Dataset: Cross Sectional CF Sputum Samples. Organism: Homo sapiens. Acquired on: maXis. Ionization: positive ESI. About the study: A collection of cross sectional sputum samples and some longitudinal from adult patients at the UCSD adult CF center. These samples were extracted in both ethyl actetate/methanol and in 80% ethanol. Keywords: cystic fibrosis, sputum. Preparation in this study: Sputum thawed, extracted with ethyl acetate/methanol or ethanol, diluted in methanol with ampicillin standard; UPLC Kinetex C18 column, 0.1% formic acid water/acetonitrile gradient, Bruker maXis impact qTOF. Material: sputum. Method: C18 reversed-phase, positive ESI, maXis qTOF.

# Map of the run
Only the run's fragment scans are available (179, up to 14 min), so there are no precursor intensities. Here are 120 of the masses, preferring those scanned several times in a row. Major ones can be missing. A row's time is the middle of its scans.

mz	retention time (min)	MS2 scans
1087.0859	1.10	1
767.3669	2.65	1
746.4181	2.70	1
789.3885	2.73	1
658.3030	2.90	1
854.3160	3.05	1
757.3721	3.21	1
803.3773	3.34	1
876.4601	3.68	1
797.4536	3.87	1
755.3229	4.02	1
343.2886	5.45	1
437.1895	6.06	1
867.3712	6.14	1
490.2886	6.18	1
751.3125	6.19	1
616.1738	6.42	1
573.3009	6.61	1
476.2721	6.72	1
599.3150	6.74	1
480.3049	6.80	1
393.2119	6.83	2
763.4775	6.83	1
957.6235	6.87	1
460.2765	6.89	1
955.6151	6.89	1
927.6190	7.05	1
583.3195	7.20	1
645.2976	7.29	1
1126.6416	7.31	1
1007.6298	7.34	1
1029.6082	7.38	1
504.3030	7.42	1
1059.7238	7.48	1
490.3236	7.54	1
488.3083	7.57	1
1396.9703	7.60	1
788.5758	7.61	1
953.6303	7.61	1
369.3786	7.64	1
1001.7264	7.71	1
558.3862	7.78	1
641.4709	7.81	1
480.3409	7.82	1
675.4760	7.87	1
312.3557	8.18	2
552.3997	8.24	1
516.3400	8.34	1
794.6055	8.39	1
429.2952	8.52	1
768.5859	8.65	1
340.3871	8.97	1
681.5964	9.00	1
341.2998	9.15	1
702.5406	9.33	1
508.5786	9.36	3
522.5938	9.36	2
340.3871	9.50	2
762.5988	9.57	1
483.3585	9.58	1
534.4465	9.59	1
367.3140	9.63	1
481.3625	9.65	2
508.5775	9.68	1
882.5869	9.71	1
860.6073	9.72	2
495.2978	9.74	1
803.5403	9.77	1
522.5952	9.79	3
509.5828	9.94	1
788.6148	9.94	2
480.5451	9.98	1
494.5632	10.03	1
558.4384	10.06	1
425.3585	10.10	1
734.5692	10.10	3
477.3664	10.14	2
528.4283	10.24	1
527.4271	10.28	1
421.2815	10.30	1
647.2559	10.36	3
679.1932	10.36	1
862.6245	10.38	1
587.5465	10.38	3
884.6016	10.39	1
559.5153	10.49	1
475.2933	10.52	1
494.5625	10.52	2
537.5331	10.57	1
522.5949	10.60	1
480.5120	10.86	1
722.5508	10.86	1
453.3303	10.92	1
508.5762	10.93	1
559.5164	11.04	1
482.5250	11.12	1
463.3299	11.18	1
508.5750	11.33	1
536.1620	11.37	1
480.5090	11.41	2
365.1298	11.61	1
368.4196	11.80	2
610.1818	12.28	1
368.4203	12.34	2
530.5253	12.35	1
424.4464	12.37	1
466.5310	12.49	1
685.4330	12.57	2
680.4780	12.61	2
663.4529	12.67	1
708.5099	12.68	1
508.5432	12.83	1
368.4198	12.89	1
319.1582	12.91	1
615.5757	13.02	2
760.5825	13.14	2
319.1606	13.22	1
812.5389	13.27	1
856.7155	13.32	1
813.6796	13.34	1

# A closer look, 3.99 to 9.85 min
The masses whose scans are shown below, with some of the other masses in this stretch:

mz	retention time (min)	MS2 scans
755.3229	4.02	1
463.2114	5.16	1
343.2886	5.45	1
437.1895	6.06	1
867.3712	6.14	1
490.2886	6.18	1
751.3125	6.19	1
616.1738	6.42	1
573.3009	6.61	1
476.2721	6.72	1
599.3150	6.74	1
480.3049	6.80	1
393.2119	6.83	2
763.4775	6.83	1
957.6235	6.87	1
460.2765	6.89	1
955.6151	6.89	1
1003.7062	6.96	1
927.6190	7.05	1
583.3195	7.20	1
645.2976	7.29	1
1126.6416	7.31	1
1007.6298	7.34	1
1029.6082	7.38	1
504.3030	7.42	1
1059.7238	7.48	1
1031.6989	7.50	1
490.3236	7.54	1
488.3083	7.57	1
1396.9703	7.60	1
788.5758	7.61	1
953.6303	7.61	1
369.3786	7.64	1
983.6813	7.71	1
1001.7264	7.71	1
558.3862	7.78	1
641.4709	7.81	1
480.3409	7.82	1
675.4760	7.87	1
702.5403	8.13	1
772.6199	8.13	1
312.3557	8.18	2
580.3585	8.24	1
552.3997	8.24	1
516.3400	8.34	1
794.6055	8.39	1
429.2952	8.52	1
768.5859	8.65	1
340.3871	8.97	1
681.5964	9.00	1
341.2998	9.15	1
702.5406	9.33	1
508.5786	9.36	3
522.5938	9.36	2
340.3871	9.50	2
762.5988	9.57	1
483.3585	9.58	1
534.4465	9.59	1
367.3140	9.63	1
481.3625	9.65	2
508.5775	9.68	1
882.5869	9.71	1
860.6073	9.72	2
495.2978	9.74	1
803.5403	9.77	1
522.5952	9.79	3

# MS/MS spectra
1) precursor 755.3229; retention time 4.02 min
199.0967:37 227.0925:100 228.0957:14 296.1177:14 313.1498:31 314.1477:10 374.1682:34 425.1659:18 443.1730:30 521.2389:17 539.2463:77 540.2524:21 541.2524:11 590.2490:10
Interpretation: Tentative formulas, best first: C38H52NaO14+ 0.09. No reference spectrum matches.

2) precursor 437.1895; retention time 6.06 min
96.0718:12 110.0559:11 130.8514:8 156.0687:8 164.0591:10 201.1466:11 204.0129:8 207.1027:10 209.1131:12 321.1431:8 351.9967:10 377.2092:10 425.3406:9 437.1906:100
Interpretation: Tentative composition C24H30NaO6+. A better scan would help confirm this.

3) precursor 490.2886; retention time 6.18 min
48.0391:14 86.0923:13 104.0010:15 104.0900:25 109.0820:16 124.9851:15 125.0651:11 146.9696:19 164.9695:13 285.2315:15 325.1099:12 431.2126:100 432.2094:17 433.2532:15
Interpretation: Ion formula C22H46NNaO7P+; adduct and structure open. Another ion of the same compound would help confirm this. Some main peaks are unassigned, so the spectrum may be mixed.

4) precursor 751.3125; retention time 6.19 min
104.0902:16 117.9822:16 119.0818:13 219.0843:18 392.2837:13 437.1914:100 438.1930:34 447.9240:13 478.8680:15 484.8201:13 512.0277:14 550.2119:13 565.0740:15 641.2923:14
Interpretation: Tentative formulas, best first: C40H51N2O8S2+ 0.08. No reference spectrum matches.

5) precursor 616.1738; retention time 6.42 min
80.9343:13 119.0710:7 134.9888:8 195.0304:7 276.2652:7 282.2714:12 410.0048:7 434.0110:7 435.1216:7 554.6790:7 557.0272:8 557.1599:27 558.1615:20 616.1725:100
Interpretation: No formula scored well. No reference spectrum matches.

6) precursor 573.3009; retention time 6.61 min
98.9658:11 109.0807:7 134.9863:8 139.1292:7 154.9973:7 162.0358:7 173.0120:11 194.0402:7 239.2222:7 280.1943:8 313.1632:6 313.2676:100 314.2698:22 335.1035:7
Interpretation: Tentative composition C25H50O12P+. A better scan would help confirm this.

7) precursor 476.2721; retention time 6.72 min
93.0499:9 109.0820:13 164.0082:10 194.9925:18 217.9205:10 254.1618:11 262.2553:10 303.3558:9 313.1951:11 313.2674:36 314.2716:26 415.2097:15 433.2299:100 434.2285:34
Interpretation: Tentatively the lipid LPE 16:0 (C21H44NO7P, [M+Na]+).
Peak assignments:
  m/z 164.0082 C2H8NNaO4P+
  m/z 433.2299 C19H39NaO7P+ (C2H5N lost)
  m/z 434.2285 C18H38NNaO7P+ (C3H6 lost)

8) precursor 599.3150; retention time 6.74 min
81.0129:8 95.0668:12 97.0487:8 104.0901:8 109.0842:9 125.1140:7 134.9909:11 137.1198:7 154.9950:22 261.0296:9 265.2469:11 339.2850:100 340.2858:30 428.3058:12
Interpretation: Tentative composition C27H52O12P+. A better scan would help confirm this.

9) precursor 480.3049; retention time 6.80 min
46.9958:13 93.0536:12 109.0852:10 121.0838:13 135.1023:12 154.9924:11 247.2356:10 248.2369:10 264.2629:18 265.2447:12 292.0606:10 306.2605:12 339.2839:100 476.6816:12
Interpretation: Tentative composition C23H47NO7P+. A better scan would help confirm this.

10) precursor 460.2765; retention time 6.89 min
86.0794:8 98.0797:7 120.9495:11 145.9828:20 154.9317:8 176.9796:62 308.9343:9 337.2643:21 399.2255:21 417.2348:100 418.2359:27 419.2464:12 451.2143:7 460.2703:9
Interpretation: Tentatively the lipid LPE O-16:1 (C21H44NO6P, [M+Na]+). A better scan would help confirm this.
Peak assignments:
  m/z 399.2255 C19H37NaO5P+ (C2H7NO lost)
  m/z 417.2348 C19H39NaO6P+ (C2H5N lost)

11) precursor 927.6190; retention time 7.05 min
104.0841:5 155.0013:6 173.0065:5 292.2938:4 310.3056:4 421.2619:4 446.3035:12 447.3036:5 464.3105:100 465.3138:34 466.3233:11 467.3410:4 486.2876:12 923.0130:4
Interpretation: Tentative composition C46H93N2O12P2+. Another ion of the same compound would help confirm this.

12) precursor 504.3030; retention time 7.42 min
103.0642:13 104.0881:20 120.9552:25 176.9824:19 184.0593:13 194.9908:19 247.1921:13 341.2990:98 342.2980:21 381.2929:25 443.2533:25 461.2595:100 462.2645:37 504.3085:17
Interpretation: Tentative composition C23H48NNaO7P+.

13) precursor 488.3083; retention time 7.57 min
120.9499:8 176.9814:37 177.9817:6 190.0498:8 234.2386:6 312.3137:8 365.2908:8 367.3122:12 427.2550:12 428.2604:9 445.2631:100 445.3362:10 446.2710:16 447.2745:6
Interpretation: Ion formula C23H48NNaO6P+; adduct and structure open. A better scan would help confirm this. Some main peaks are unassigned, so the spectrum may be mixed.

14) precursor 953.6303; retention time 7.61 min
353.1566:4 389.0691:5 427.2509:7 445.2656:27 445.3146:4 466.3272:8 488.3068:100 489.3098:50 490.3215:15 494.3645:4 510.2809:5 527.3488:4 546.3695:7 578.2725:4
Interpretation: Tentative composition C46H96N2NaO12P2+. Another ion of the same compound would help confirm this.

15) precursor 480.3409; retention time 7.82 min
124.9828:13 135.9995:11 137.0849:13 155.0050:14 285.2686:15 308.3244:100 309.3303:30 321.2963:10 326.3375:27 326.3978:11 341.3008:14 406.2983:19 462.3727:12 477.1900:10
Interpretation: Tentative composition C24H51NO6P+. A better scan would help confirm this.

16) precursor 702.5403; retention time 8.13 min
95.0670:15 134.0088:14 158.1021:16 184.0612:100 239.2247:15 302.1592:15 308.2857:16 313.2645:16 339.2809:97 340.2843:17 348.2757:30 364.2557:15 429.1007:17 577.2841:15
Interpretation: Tentative composition C39H77NO7P+. A better scan would help confirm this.

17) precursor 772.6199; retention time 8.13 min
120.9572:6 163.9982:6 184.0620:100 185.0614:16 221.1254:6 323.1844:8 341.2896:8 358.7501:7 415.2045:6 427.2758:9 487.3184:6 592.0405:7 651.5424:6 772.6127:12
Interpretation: Tentative composition C44H87NO7P+. A better scan would help confirm this.

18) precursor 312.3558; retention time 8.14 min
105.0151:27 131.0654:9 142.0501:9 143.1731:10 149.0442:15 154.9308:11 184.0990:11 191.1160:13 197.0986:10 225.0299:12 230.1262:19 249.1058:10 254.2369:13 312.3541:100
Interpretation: No formula scored well. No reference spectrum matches.

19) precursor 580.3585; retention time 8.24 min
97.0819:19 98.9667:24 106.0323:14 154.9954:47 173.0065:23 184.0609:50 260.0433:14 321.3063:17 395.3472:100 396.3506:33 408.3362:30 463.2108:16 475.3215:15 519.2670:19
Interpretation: Tentative composition C28H55NO9P+. A better scan would help confirm this.

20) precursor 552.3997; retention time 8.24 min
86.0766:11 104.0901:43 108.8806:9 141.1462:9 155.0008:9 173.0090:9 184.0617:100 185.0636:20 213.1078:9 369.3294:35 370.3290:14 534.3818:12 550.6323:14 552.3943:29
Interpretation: C28H59NO7P+; most likely C28H58NO7P as [M+H]+. No structure assigned. A better scan would help confirm this.
Peak assignments:
  m/z 184.0617 C8H10NO4+
  m/z 370.3290 C22H44NO3+

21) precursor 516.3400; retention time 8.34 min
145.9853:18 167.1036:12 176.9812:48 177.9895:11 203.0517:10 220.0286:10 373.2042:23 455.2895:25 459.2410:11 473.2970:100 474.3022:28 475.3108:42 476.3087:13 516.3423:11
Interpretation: Tentative composition C25H52NNaO6P+. A better scan would help confirm this.

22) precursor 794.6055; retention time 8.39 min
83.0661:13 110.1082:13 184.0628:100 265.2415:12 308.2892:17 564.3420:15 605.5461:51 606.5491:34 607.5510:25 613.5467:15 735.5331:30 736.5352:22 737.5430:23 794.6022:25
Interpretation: Tentative composition C46H85NO7P+. A better scan would help confirm this.

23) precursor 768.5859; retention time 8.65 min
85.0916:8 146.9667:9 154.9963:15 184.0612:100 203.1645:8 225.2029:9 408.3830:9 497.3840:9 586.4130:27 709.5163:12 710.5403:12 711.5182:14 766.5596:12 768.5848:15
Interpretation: Ion formula C44H83NO7P+; adduct and structure open. Class: Glycerophospholipids. A better scan would help confirm this.
Peak assignments:
  m/z 184.0612 C8H10NO4+
  m/z 203.1645 C11H23O3+
  m/z 408.3830 C26H50NO2+
  m/z 709.5163 C41H74O7P+ (C3H9N lost)
  m/z 711.5182 C40H74NO7P+•
  m/z 768.5848 C44H83NO7P+ (precursor)

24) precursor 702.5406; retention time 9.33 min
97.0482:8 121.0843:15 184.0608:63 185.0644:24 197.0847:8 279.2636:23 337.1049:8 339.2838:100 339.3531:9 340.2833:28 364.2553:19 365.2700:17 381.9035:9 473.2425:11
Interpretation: Tentative composition C39H77NO7P+. A better scan would help confirm this.

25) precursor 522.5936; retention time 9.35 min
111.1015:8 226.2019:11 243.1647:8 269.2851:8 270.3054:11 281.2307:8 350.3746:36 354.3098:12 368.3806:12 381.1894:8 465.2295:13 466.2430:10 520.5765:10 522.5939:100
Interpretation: Tentative composition C36H76N+. A better scan would help confirm this.

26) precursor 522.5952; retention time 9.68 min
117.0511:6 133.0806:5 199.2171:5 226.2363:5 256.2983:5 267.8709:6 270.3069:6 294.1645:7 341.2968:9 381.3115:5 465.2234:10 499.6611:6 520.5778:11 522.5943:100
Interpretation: Tentative composition C36H76N+.

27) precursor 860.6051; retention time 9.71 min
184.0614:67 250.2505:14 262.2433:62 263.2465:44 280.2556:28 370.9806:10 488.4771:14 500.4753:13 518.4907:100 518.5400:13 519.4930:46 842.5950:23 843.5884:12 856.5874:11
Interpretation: Probably Hex2Cer 34:2;O2, C46H85NO13, as [M+H]+.

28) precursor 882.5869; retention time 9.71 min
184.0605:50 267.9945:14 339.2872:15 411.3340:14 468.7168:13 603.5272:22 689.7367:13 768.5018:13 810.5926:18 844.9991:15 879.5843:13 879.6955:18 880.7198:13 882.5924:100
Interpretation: Comes out with scan 27, and together they fit one molecule, C46H85NO13, as [M+H]+ there and [M+Na]+ here. That would make the ion C46H85NNaO13+.

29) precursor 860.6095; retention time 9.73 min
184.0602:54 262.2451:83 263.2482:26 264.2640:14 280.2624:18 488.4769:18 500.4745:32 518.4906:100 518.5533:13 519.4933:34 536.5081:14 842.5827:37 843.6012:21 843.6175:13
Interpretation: C46H86NO13+; most likely C46H85NO13 as [M+H]+. No structure assigned.

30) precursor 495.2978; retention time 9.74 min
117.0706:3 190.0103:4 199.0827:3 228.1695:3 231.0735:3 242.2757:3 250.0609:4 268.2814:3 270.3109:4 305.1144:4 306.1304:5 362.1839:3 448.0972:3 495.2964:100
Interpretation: Ion formula C29H45NaO3P+; adduct and structure open. Another ion of the same compound would help confirm this.

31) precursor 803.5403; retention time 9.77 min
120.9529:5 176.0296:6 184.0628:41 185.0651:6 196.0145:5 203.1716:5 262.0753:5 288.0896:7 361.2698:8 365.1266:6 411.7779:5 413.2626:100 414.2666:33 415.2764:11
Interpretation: Ion formula C48H76NaO8+; adduct and structure open.

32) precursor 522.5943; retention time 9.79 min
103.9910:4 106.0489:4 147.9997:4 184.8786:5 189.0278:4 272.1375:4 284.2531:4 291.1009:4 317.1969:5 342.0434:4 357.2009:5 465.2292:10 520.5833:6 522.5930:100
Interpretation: Tentative composition C36H76N+. A better scan would help confirm this.

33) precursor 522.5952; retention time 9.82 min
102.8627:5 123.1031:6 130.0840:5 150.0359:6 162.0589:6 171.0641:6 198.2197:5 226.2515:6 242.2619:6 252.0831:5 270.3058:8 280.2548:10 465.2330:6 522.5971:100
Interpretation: Tentative composition C36H76N+. A better scan would help confirm this.

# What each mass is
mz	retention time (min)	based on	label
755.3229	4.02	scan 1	unlabelled
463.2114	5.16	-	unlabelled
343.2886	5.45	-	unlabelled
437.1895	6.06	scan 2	tentatively C24H30NaO6+
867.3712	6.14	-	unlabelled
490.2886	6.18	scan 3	probably C22H46NNaO7P+ (the spectrum may be mixed)
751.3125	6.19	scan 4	unlabelled
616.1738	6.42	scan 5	unlabelled
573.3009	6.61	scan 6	tentatively C25H50O12P+
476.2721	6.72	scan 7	tentatively LPE 16:0, C21H44NO7P [M+Na]+
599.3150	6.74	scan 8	tentatively C27H52O12P+
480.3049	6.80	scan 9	tentatively C23H47NO7P+
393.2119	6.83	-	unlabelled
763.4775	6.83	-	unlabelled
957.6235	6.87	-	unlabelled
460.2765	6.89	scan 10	tentatively LPE O-16:1, C21H44NO6P [M+Na]+
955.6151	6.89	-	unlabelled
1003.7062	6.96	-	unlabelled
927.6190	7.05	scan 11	tentatively C46H93N2O12P2+
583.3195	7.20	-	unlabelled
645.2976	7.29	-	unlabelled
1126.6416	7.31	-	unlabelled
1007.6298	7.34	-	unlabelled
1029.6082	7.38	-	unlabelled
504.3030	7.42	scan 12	tentatively C23H48NNaO7P+
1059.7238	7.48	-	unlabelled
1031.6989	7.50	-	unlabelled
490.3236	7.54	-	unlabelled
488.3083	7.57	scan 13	probably C23H48NNaO6P+ (the spectrum may be mixed)
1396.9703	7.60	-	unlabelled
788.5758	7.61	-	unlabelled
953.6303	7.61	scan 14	tentatively C46H96N2NaO12P2+
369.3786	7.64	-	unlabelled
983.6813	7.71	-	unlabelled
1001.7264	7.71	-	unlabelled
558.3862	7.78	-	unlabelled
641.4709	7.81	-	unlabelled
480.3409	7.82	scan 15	tentatively C24H51NO6P+
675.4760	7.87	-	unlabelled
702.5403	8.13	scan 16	tentatively C39H77NO7P+
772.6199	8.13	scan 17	tentatively C44H87NO7P+
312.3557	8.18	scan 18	unlabelled
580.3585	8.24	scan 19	tentatively C28H55NO9P+
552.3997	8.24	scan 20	probably C28H58NO7P [M+H]+
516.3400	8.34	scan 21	tentatively C25H52NNaO6P+
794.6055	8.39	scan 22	tentatively C46H85NO7P+
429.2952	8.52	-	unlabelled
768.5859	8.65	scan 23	probably C44H83NO7P+
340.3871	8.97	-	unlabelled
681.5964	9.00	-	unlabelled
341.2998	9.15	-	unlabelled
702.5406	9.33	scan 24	tentatively C39H77NO7P+
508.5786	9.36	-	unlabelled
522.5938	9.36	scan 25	tentatively C36H76N+
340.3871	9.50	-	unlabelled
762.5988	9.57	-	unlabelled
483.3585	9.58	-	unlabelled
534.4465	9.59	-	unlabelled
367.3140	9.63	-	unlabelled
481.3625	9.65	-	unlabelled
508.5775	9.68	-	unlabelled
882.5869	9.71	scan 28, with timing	probably [M+Na]+ of the molecule that gives 860.6073 (likely Hex2Cer 34:2;O2)
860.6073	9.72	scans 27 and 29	likely Hex2Cer 34:2;O2, C46H85NO13 [M+H]+
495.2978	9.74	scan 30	probably C29H45NaO3P+
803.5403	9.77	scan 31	probably C48H76NaO8+
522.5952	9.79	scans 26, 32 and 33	tentatively C36H76N+

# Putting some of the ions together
- At 9.72 min, 2 masses probably come from one molecule, likely Hex2Cer 34:2;O2 (C46H85NO13): 860.6073 [M+H]+ and 882.5869 [M+Na]+.